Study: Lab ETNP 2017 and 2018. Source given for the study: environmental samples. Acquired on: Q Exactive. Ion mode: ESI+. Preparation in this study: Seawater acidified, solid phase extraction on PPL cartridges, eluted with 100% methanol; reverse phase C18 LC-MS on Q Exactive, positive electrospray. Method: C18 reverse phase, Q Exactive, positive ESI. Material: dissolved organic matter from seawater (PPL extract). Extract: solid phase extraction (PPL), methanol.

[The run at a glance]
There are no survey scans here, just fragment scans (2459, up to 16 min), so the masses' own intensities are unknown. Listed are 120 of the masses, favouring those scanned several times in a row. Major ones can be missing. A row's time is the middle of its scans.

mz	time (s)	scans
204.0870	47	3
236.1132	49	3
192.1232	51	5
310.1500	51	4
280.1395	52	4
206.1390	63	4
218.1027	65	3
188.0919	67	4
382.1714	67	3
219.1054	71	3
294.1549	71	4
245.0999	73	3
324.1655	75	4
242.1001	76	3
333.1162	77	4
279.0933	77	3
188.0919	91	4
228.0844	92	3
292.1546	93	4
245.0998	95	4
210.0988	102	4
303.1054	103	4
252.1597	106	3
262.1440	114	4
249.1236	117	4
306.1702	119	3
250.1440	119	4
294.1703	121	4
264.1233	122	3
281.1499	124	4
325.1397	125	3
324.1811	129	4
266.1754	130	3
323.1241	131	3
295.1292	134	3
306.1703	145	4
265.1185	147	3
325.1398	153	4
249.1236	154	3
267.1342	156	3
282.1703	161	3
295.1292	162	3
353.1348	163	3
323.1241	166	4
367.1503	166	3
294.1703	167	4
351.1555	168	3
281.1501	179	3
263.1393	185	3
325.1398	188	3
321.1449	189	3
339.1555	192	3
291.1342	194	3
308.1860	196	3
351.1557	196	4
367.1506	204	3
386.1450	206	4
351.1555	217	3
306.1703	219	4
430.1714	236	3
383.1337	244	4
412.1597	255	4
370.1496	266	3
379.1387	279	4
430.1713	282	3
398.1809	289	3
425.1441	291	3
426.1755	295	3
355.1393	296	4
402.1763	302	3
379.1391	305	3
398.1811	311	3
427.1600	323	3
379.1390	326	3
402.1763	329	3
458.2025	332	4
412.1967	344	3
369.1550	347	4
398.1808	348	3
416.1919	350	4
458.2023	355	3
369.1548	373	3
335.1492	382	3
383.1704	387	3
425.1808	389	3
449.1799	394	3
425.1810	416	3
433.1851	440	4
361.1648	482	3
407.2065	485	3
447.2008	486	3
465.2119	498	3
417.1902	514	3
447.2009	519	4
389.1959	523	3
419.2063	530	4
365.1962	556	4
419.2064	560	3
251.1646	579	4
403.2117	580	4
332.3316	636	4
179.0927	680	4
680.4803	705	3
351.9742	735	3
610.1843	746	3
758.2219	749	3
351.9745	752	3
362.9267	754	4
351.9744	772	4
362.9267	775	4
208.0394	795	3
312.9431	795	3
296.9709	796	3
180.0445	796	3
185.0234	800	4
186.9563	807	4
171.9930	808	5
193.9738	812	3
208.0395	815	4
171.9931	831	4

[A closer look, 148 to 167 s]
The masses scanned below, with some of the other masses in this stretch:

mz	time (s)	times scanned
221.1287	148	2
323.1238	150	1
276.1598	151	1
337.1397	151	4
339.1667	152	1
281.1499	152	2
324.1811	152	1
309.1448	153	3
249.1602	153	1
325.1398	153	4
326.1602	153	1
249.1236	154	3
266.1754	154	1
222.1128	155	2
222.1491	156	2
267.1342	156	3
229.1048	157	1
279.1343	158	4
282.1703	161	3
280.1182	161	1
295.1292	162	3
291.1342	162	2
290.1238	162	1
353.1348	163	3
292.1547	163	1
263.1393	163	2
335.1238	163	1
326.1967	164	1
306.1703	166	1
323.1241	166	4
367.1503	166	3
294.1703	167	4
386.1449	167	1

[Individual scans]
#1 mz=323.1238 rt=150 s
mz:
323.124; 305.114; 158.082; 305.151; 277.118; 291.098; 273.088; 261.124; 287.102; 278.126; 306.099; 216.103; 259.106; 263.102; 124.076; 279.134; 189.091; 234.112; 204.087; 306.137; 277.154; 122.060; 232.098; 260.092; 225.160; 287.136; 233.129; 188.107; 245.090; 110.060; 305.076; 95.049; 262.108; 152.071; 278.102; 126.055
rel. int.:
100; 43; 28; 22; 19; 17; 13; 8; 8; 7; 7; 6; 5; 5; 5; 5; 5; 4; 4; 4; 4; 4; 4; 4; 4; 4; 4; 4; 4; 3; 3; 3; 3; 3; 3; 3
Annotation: The ion is C15H19N2O6+. Estimated probability 0.99.
Fragment ions:
m/z 323.124 C15H19N2O6+ precursor
m/z 306.099 C15H16NO6+ (loss of NH3)
m/z 305.114 C15H17N2O5+ (loss of H2O)
m/z 291.098 C14H15N2O5+ (loss of CH4O)
m/z 279.134 C14H19N2O4+ (loss of CO2)
m/z 278.126 C14H18N2O4+•
m/z 277.118 C14H17N2O4+ (loss of CH2O2)
m/z 273.088 C14H13N2O4+
m/z 263.102 C13H15N2O4+ (loss of C2H4O2)
m/z 262.108 C14H16NO4+ (loss of CH3NO2)
m/z 261.124 C14H17N2O3+ (loss of CH2O3)
m/z 260.092 C14H14NO4+ (loss of CH5NO2)
m/z 259.106 C11H17NO6+•
m/z 234.112 C13H16NO3+ (loss of C2H3NO3)
m/z 233.129 C13H17N2O2+ (loss of C2H2O4)
m/z 232.098 C13H14NO3+ (loss of C2H5NO3)
m/z 216.103 C13H14NO2+
m/z 204.087 C8H14NO5+
m/z 189.091 C12H13O2+
m/z 188.107 C12H14NO+
m/z 158.082 C7H12NO3+
m/z 152.071 C8H10NO2+
m/z 126.055 C6H8NO2+
m/z 124.076 C7H10NO+
m/z 122.060 C7H8NO+
m/z 110.060 C6H8NO+
m/z 95.049 C6H7O+

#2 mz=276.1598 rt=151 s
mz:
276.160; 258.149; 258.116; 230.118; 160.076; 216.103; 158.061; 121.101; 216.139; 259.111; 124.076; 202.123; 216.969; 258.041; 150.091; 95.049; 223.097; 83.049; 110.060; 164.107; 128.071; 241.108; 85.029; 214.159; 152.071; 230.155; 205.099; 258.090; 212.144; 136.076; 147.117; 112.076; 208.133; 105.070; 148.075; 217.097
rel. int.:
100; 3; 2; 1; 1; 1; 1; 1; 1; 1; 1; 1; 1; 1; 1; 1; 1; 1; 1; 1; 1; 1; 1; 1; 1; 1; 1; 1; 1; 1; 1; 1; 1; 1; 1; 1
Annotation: The ion is C16H22NO3+. Estimated probability 0.98.
Fragment ions:
m/z 276.160 C16H22NO3+ precursor
m/z 258.149 C16H20NO2+ (loss of H2O)
m/z 230.118 C14H16NO2+ (loss of C2H6O)
m/z 216.139 C14H18NO+ (loss of C2H4O2)
m/z 216.103 C13H14NO2+ (loss of C3H8O)
m/z 214.159 C15H20N+ (loss of CH2O3)
m/z 212.144 C15H18N+ (loss of CH2O2 + H2O)
m/z 208.133 C12H18NO2+ (loss of C4H4O)
m/z 202.123 C13H16NO+ (loss of C3H6O2)
m/z 164.107 C10H14NO+
m/z 160.076 C10H10NO+
m/z 158.061 C10H8NO+
m/z 152.071 C8H10NO2+
m/z 150.091 C9H12NO+
m/z 148.075 C9H10NO+
m/z 147.117 C11H15+
m/z 136.076 C8H10NO+
m/z 128.071 C6H10NO2+
m/z 124.076 C7H10NO+
m/z 121.101 C9H13+
m/z 112.076 C6H10NO+
m/z 110.060 C6H8NO+
m/z 105.070 C8H9+
m/z 95.049 C6H7O+
m/z 85.029 C4H5O2+
m/z 83.049 C5H7O+
Structure candidates for C16H21NO3 [M+H]+, most likely first:
Annotine, CC12CC34C5CCCN3CC=CC4(O)C1CC5OC2=O, p=15%
Annotinine, CC1CC23C4CCCN2CC2OC2C13C1CC4OC1=O, p=12%
CCCC12C3CCCN1C=CC(=O)C2C1CC3OC1=O, p=11%
something else, p=62%

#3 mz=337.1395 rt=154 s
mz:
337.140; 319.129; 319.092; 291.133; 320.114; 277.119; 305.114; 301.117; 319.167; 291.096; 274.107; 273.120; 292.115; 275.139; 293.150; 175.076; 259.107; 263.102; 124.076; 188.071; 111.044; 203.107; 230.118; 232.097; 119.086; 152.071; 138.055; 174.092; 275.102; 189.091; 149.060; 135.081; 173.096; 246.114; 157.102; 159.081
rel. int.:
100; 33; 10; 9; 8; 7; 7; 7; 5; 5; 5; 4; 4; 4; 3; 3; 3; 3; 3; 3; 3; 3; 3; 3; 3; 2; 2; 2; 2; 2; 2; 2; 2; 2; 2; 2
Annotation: Tentative composition C16H21N2O6+. Estimated probability 0.85.
Fragment ions:
m/z 337.140 C16H21N2O6+ precursor
m/z 320.114 C16H18NO6+ (loss of NH3)
m/z 319.129 C16H19N2O5+ (loss of H2O)
m/z 305.114 C15H17N2O5+ (loss of CH4O)
m/z 293.150 C15H21N2O4+ (loss of CO2)
m/z 291.133 C15H19N2O4+ (loss of CH2O2)
m/z 277.119 C14H17N2O4+ (loss of C2H4O2)
m/z 275.139 C15H19N2O3+ (loss of CH2O3)
m/z 274.107 C15H16NO4+ (loss of CH5NO2)
m/z 273.120 C12H19NO6+•
m/z 263.102 C13H15N2O4+ (loss of C3H6O2)
m/z 259.107 C14H15N2O3+ (loss of C2H6O3)
m/z 232.097 C13H14NO3+
m/z 230.118 C14H16NO2+
m/z 203.107 C13H15O2+
m/z 189.091 C12H13O2+
m/z 188.071 C11H10NO2+
m/z 175.076 C11H11O2+
m/z 174.092 C11H12NO+
m/z 159.081 C11H11O+
m/z 157.102 C12H13+
m/z 152.071 C8H10NO2+
m/z 149.060 C9H9O2+
m/z 138.055 C7H8NO2+
m/z 135.081 C9H11O+
m/z 124.076 C7H10NO+
m/z 119.086 C9H11+
m/z 111.044 C6H7O2+

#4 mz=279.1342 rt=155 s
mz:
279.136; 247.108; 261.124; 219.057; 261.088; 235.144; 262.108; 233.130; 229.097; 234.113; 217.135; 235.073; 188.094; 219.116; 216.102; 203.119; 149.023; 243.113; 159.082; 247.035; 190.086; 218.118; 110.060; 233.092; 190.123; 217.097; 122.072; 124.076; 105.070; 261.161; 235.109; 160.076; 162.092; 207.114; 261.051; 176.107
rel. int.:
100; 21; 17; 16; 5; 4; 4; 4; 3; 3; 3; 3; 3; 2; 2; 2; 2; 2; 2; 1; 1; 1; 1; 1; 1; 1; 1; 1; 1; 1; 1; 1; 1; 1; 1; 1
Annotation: The ion is C14H19N2O4+. Estimated probability 0.95.
Fragment ions:
m/z 279.136 C14H19N2O4+ precursor
m/z 262.108 C14H16NO4+ (loss of NH3)
m/z 261.124 C14H17N2O3+ (loss of H2O)
m/z 247.108 C13H15N2O3+ (loss of CH4O)
m/z 243.113 C14H15N2O2+ (loss of 2 H2O)
m/z 235.144 C13H19N2O2+ (loss of CO2)
m/z 234.113 C13H16NO3+ (loss of CH3NO)
m/z 233.130 C13H17N2O2+ (loss of CH2O2)
m/z 233.092 C12H13N2O3+ (loss of C2H6O)
m/z 229.097 C13H13N2O2+
m/z 218.118 C13H16NO2+ (loss of CH3NO2)
m/z 217.135 C13H17N2O+ (loss of CH2O3)
m/z 217.097 C12H13N2O2+ (loss of C2H6O2)
m/z 216.102 C13H14NO2+ (loss of CH5NO2)
m/z 207.114 C11H15N2O2+ (loss of C3H4O2)
m/z 203.119 C12H15N2O+ (loss of C2H4O3)
m/z 190.123 C12H16NO+ (loss of C2H3NO3)
m/z 190.086 C11H12NO2+ (loss of C3H7NO2)
m/z 188.094 C11H12N2O+•
m/z 176.107 C11H14NO+
m/z 162.092 C10H12NO+
m/z 160.076 C10H10NO+
m/z 149.023 C8H5O3+
m/z 124.076 C7H10NO+
m/z 110.060 C6H8NO+
m/z 105.070 C8H9+

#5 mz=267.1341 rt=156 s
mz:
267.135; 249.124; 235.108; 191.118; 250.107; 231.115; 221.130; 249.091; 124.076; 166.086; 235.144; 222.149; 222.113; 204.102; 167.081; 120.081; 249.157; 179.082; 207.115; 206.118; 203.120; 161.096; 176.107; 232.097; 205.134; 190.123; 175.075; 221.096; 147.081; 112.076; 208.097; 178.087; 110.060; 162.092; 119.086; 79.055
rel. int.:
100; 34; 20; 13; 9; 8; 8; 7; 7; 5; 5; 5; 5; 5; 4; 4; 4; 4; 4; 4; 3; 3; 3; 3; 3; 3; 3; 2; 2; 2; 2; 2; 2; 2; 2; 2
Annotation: Likely formula C13H18N2O4 ([M+H]+, ion C13H19N2O4+). Estimated probability 0.87.
Fragment ions:
m/z 267.135 C13H19N2O4+ precursor
m/z 250.107 C13H16NO4+ (loss of NH3)
m/z 249.124 C13H17N2O3+ (loss of H2O)
m/z 235.108 C12H15N2O3+ (loss of CH4O)
m/z 232.097 C13H14NO3+ (loss of H2O + NH3)
m/z 222.113 C12H16NO3+ (loss of CH3NO)
m/z 221.130 C12H17N2O2+ (loss of CH2O2)
m/z 208.097 C11H14NO3+ (loss of C2H5NO)
m/z 206.118 C12H16NO2+ (loss of CH3NO2)
m/z 205.134 C12H17N2O+ (loss of CH2O3)
m/z 204.102 C12H14NO2+ (loss of CH5NO2)
m/z 191.118 C11H15N2O+ (loss of C2H4O3)
m/z 190.123 C12H16NO+ (loss of CH3NO3)
m/z 179.082 C9H11N2O2+ (loss of C4H8O2)
m/z 178.087 C10H12NO2+ (loss of C3H7NO2)
m/z 176.107 C11H14NO+ (loss of C2H5NO3)
m/z 175.075 C11H11O2+ (loss of C2H8N2O2)
m/z 167.081 C8H11N2O2+
m/z 166.086 C9H12NO2+
m/z 162.092 C10H12NO+
m/z 161.096 C11H13O+
m/z 147.081 C10H11O+
m/z 124.076 C7H10NO+
m/z 120.081 C8H10N+
m/z 119.086 C9H11+
m/z 112.076 C6H10NO+
m/z 110.060 C6H8NO+
m/z 79.055 C6H7+

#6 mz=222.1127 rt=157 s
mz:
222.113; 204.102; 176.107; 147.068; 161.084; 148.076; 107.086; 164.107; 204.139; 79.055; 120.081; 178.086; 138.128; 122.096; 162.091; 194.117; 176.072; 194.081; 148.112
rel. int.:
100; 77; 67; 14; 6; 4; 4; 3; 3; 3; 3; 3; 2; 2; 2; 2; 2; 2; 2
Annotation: Likely formula C12H15NO3 ([M+H]+, ion C12H16NO3+). Estimated probability 0.91.
Fragment ions:
m/z 222.113 C12H16NO3+ precursor
m/z 204.102 C12H14NO2+ (loss of H2O)
m/z 176.107 C11H14NO+ (loss of CH2O2)
m/z 164.107 C10H14NO+ (loss of C2H2O2)
m/z 148.076 C9H10NO+ (loss of C3H6O2)
m/z 147.068 C9H9NO+•
m/z 107.086 C8H11+
m/z 79.055 C6H7+

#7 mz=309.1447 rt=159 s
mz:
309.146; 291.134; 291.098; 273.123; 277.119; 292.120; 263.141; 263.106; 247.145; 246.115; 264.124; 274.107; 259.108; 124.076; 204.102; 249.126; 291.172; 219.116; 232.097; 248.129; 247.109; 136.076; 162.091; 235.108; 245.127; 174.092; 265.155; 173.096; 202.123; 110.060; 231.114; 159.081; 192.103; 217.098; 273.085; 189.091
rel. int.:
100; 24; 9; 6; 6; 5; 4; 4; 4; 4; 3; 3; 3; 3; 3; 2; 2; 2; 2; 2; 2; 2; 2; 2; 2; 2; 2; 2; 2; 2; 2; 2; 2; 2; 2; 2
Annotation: The ion is C15H21N2O5+. Estimated probability 1.00.
Fragment ions:
m/z 309.146 C15H21N2O5+ precursor
m/z 291.134 C15H19N2O4+ (loss of H2O)
m/z 277.119 C14H17N2O4+ (loss of CH4O)
m/z 274.107 C15H16NO4+ (loss of H2O + NH3)
m/z 273.123 C15H17N2O3+ (loss of 2 H2O)
m/z 265.155 C14H21N2O3+ (loss of CO2)
m/z 264.124 C14H18NO4+ (loss of CH3NO)
m/z 259.108 C14H15N2O3+
m/z 248.129 C14H18NO3+ (loss of CH3NO2)
m/z 247.145 C14H19N2O2+ (loss of CH2O3)
m/z 235.108 C12H15N2O3+ (loss of C3H6O2)
m/z 232.097 C13H14NO3+ (loss of C2H7NO2)
m/z 231.114 C13H15N2O2+ (loss of C2H6O3)
m/z 217.098 C12H13N2O2+ (loss of C3H8O3)
m/z 204.102 C12H14NO2+
m/z 202.123 C13H16NO+
m/z 192.103 C11H14NO2+
m/z 189.091 C12H13O2+
m/z 174.092 C11H12NO+
m/z 162.091 C10H12NO+
m/z 159.081 C11H11O+
m/z 136.076 C8H10NO+
m/z 124.076 C7H10NO+
m/z 110.060 C6H8NO+

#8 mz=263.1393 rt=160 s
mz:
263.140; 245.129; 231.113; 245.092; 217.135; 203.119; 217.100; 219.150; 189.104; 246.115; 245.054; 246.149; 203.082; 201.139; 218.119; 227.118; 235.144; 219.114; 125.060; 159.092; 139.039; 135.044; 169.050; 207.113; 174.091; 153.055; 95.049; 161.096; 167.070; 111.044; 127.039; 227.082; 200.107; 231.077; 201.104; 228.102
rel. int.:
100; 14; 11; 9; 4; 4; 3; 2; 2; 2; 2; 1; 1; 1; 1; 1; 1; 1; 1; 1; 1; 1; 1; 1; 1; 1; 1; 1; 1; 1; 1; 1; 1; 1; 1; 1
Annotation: The ion is C14H19N2O3+. Estimated probability 0.99.
Fragment ions:
m/z 263.140 C14H19N2O3+ precursor
m/z 245.129 C14H17N2O2+ (loss of H2O)
m/z 235.144 C13H19N2O2+ (loss of CO)
m/z 231.113 C13H15N2O2+ (loss of CH4O)
m/z 228.102 C14H14NO2+ (loss of H2O + NH3)
m/z 227.118 C14H15N2O+ (loss of 2 H2O)
m/z 219.150 C13H19N2O+ (loss of CO2)
m/z 219.114 C12H15N2O2+ (loss of C2H4O)
m/z 218.119 C13H16NO2+ (loss of CH3NO)
m/z 217.135 C13H17N2O+ (loss of CH2O2)
m/z 207.113 C11H15N2O2+ (loss of C3H4O)
m/z 203.082 C11H11N2O2+ (loss of C3H8O)
m/z 201.139 C13H17N2+ (loss of CH2O3)
m/z 200.107 C13H14NO+ (loss of CH5NO2)
m/z 174.091 C11H12NO+ (loss of C3H7NO2)
m/z 167.070 C9H11O3+ (loss of C5H8N2)
m/z 161.096 C11H13O+
m/z 159.092 C10H11N2+
m/z 153.055 C8H9O3+
m/z 139.039 C7H7O3+
m/z 135.044 C8H7O2+
m/z 127.039 C6H7O3+
m/z 125.060 C7H9O2+
m/z 111.044 C6H7O2+
m/z 95.049 C6H7O+

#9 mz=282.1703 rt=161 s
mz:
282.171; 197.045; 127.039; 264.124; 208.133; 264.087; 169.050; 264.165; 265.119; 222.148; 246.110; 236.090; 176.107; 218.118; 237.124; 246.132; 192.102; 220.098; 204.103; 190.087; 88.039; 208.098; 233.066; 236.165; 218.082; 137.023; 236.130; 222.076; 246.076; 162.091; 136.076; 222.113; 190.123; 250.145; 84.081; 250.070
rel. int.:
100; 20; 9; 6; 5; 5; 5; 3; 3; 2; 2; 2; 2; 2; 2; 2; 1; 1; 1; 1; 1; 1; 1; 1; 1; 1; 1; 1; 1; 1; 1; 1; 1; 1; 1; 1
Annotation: Likely formula C15H23NO4 ([M+H]+, ion C15H24NO4+).

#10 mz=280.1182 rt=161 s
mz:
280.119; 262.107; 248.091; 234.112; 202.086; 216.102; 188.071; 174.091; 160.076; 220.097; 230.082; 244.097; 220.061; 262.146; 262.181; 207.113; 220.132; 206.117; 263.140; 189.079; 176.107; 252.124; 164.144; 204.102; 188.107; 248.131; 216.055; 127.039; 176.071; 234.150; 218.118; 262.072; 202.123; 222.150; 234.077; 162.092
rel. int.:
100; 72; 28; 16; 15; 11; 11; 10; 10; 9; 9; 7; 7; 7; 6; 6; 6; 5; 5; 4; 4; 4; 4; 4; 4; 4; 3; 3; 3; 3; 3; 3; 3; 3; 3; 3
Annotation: The ion is C14H18NO5+.

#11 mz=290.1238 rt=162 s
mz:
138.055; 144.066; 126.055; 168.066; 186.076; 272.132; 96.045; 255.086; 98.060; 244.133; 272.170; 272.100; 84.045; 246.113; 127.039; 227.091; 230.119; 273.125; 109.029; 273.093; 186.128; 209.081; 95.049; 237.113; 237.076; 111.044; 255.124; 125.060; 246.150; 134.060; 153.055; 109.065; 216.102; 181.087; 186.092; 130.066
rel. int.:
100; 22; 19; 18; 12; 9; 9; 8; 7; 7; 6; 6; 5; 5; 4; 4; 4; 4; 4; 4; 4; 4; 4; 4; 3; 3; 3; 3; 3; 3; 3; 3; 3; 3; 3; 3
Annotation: The ion is C12H20NO7+. Estimated probability 1.00. Class: Organooxygen compounds.
Fragment ions:
m/z 255.086 C12H15O6+ (loss of H2O + NH3)
m/z 227.091 C11H15O5+ (loss of CH5NO2)
m/z 186.076 C8H12NO4+
m/z 168.066 C8H10NO3+
m/z 144.066 C6H10NO3+
m/z 138.055 C7H8NO2+
m/z 127.039 C6H7O3+
m/z 126.055 C6H8NO2+
m/z 109.029 C6H5O2+
m/z 98.060 C5H8NO+
m/z 96.045 C5H6NO+
m/z 84.045 C4H6NO+
Structure candidates for C12H19NO7 [M+H]+, most likely first:
C=C(C)C(=O)OC1OC(CO)C(O)C(O)C1NC(C)=O, p=13%
CC(=O)N(C(=O)C1CC1)C1C(O)OC(CO)C(O)C1O (in silico), p=4%
C=C(C)C(=O)OCC1OC(O)C(NC(C)=O)C(O)C1O, p=3%
something else, p=80%

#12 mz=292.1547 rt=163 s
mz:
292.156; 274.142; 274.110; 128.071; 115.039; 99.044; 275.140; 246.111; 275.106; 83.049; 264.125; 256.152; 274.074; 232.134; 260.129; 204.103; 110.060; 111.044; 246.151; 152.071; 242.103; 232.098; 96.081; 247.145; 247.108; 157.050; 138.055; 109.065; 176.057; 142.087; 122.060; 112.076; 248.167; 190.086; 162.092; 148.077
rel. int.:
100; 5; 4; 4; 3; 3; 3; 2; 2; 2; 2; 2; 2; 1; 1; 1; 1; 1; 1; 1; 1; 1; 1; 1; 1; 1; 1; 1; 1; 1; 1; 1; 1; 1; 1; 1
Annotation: Likely formula C16H21NO4 ([M+H]+, ion C16H22NO4+). Estimated probability 0.79.
Fragment ions:
m/z 292.156 C16H22NO4+ precursor
m/z 260.129 C15H18NO3+ (loss of CH4O)
m/z 232.134 C14H18NO2+ (loss of C2H4O2)
m/z 232.098 C13H14NO3+ (loss of C3H8O)
m/z 204.103 C12H14NO2+ (loss of C4H8O2)
m/z 190.086 C11H12NO2+
m/z 162.092 C10H12NO+
m/z 157.050 C7H9O4+
m/z 152.071 C8H10NO2+
m/z 148.077 C9H10NO+
m/z 142.087 C7H12NO2+
m/z 138.055 C7H8NO2+
m/z 128.071 C6H10NO2+
m/z 122.060 C7H8NO+
m/z 115.039 C5H7O3+
m/z 112.076 C6H10NO+
m/z 111.044 C6H7O2+
m/z 110.060 C6H8NO+
m/z 109.065 C7H9O+
m/z 99.044 C5H7O2+
m/z 96.081 C6H10N+
m/z 83.049 C5H7O+
Structure candidates for C16H21NO4 [M+H]+, most likely first:
4-cyano-4-(3,4-dimethoxyphenyl)-5-methylhexanoic acid, COc1ccc(C(C#N)(CCC(=O)O)C(C)C)cc1OC, p=9%
CC(=O)C(C)N1C(=O)C(C(C)C)Oc2ccc(CO)cc21, p=4%
CC(=O)C(C)N1C(=O)C(C(C)C)Oc2cc(CO)ccc21, p=3%
something else, p=84%

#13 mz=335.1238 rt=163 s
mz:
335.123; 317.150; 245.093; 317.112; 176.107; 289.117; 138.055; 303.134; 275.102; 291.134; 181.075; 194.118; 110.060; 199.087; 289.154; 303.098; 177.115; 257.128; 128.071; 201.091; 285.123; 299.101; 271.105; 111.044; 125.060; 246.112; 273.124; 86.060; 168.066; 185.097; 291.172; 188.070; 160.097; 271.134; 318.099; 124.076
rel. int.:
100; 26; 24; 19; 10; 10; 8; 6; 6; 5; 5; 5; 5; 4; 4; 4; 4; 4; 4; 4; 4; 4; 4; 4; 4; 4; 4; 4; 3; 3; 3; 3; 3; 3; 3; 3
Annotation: Tentative composition C16H19N2O6+. Another ion of the same compound would help confirm this. Estimated probability 0.88.
Fragment ions:
m/z 335.123 C16H19N2O6+ precursor
m/z 303.098 C15H15N2O5+ (loss of CH4O)
m/z 291.134 C15H19N2O4+ (loss of CO2)
m/z 275.102 C14H15N2O4+ (loss of C2H4O2)
m/z 273.124 C15H17N2O3+ (loss of CH2O3)
m/z 271.105 C12H17NO6+•
m/z 257.128 C15H17N2O2+ (loss of CH2O4)
m/z 246.112 C14H16NO3+ (loss of C2H3NO3)
m/z 245.093 C13H13N2O3+ (loss of C3H6O3)
m/z 201.091 C13H13O2+
m/z 199.087 C12H11N2O+
m/z 194.118 C11H16NO2+
m/z 188.070 C11H10NO2+
m/z 185.097 C13H13O+
m/z 181.075 C12H9N2+
m/z 177.115 C11H15NO+•
m/z 176.107 C11H14NO+
m/z 168.066 C8H10NO3+
m/z 160.097 C7H14NO3+
m/z 138.055 C7H8NO2+
m/z 128.071 C6H10NO2+
m/z 125.060 C7H9O2+
m/z 124.076 C7H10NO+
m/z 111.044 C6H7O2+
m/z 110.060 C6H8NO+
m/z 86.060 C4H8NO+

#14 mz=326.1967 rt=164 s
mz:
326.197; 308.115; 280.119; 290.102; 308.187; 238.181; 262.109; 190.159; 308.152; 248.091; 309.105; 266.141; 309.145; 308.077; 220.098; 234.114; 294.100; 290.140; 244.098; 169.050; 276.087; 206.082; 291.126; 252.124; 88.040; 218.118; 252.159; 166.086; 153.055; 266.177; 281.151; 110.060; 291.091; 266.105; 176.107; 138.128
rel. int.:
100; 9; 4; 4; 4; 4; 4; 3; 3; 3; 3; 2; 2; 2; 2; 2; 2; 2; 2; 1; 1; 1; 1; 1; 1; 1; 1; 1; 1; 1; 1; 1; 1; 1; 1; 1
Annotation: Likely calcium adduct ion: CaC11H32N3O5+. Estimated probability 0.59.

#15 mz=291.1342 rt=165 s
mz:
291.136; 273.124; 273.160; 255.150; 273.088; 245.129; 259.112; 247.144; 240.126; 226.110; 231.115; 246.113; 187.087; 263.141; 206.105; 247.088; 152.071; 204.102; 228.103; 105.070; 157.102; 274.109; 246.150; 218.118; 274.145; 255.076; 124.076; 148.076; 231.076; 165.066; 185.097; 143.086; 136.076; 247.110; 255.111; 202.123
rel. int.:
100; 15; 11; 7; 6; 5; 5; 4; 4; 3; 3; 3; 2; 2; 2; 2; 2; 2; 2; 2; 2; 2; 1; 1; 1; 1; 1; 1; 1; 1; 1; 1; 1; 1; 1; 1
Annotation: Tentative composition C15H19N2O4+. Estimated probability 0.79.
Fragment ions:
m/z 291.136 C15H19N2O4+ precursor
m/z 274.109 C15H16NO4+ (loss of NH3)
m/z 273.124 C15H17N2O3+ (loss of H2O)
m/z 247.144 C14H19N2O2+ (loss of CO2)
m/z 246.113 C14H16NO3+ (loss of CH3NO)
m/z 245.129 C14H17N2O2+ (loss of CH2O2)
m/z 231.076 C12H11N2O3+ (loss of C3H8O)
m/z 228.103 C14H14NO2+ (loss of CH5NO2)
m/z 226.110 C14H14N2O+•
m/z 218.118 C13H16NO2+ (loss of C2H3NO2)
m/z 206.105 C11H14N2O2+•
m/z 204.102 C12H14NO2+ (loss of C3H5NO2)
m/z 202.123 C13H16NO+ (loss of C2H3NO3)
m/z 187.087 C11H11N2O+
m/z 185.097 C13H13O+
m/z 165.066 C8H9N2O2+
m/z 157.102 C12H13+
m/z 152.071 C8H10NO2+
m/z 148.076 C9H10NO+
m/z 143.086 C11H11+
m/z 136.076 C8H10NO+
m/z 124.076 C7H10NO+
m/z 105.070 C8H9+

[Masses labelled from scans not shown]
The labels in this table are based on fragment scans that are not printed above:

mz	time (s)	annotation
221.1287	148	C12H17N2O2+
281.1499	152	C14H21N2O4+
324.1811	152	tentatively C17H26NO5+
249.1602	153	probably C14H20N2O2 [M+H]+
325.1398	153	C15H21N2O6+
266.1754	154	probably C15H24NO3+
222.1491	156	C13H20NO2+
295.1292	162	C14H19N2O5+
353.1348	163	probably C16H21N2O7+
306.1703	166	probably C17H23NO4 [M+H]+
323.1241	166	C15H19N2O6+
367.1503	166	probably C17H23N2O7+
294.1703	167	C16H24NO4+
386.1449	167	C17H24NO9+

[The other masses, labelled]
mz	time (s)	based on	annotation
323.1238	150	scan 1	C15H19N2O6+
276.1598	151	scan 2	C16H22NO3+
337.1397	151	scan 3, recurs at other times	tentatively C16H21N2O6+ (perhaps background, or a peak's tail)
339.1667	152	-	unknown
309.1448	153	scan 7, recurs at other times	C15H21N2O5+ (perhaps background, or a peak's tail)
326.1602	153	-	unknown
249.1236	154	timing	probably [M+H-H2O]+ of the molecule that gives 267.1342 (C13H18N2O4)
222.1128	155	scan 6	probably C12H15NO3 [M+H]+
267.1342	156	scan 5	probably C13H18N2O4 [M+H]+
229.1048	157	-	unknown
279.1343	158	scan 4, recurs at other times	C14H19N2O4+ (perhaps background, or a peak's tail)
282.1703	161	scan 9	probably C15H23NO4 [M+H]+
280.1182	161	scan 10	probably C14H18NO5+
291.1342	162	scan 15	tentatively C15H19N2O4+
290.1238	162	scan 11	C12H20NO7+
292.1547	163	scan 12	probably C16H21NO4 [M+H]+
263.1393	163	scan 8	C14H19N2O3+
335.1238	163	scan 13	tentatively C16H19N2O6+
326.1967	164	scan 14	probably a calcium adduct ion

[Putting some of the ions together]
- At 156 s, 2 masses probably come from one molecule, C13H18N2O4: 267.1342 [M+H]+ and 249.1236 [M+H-H2O]+.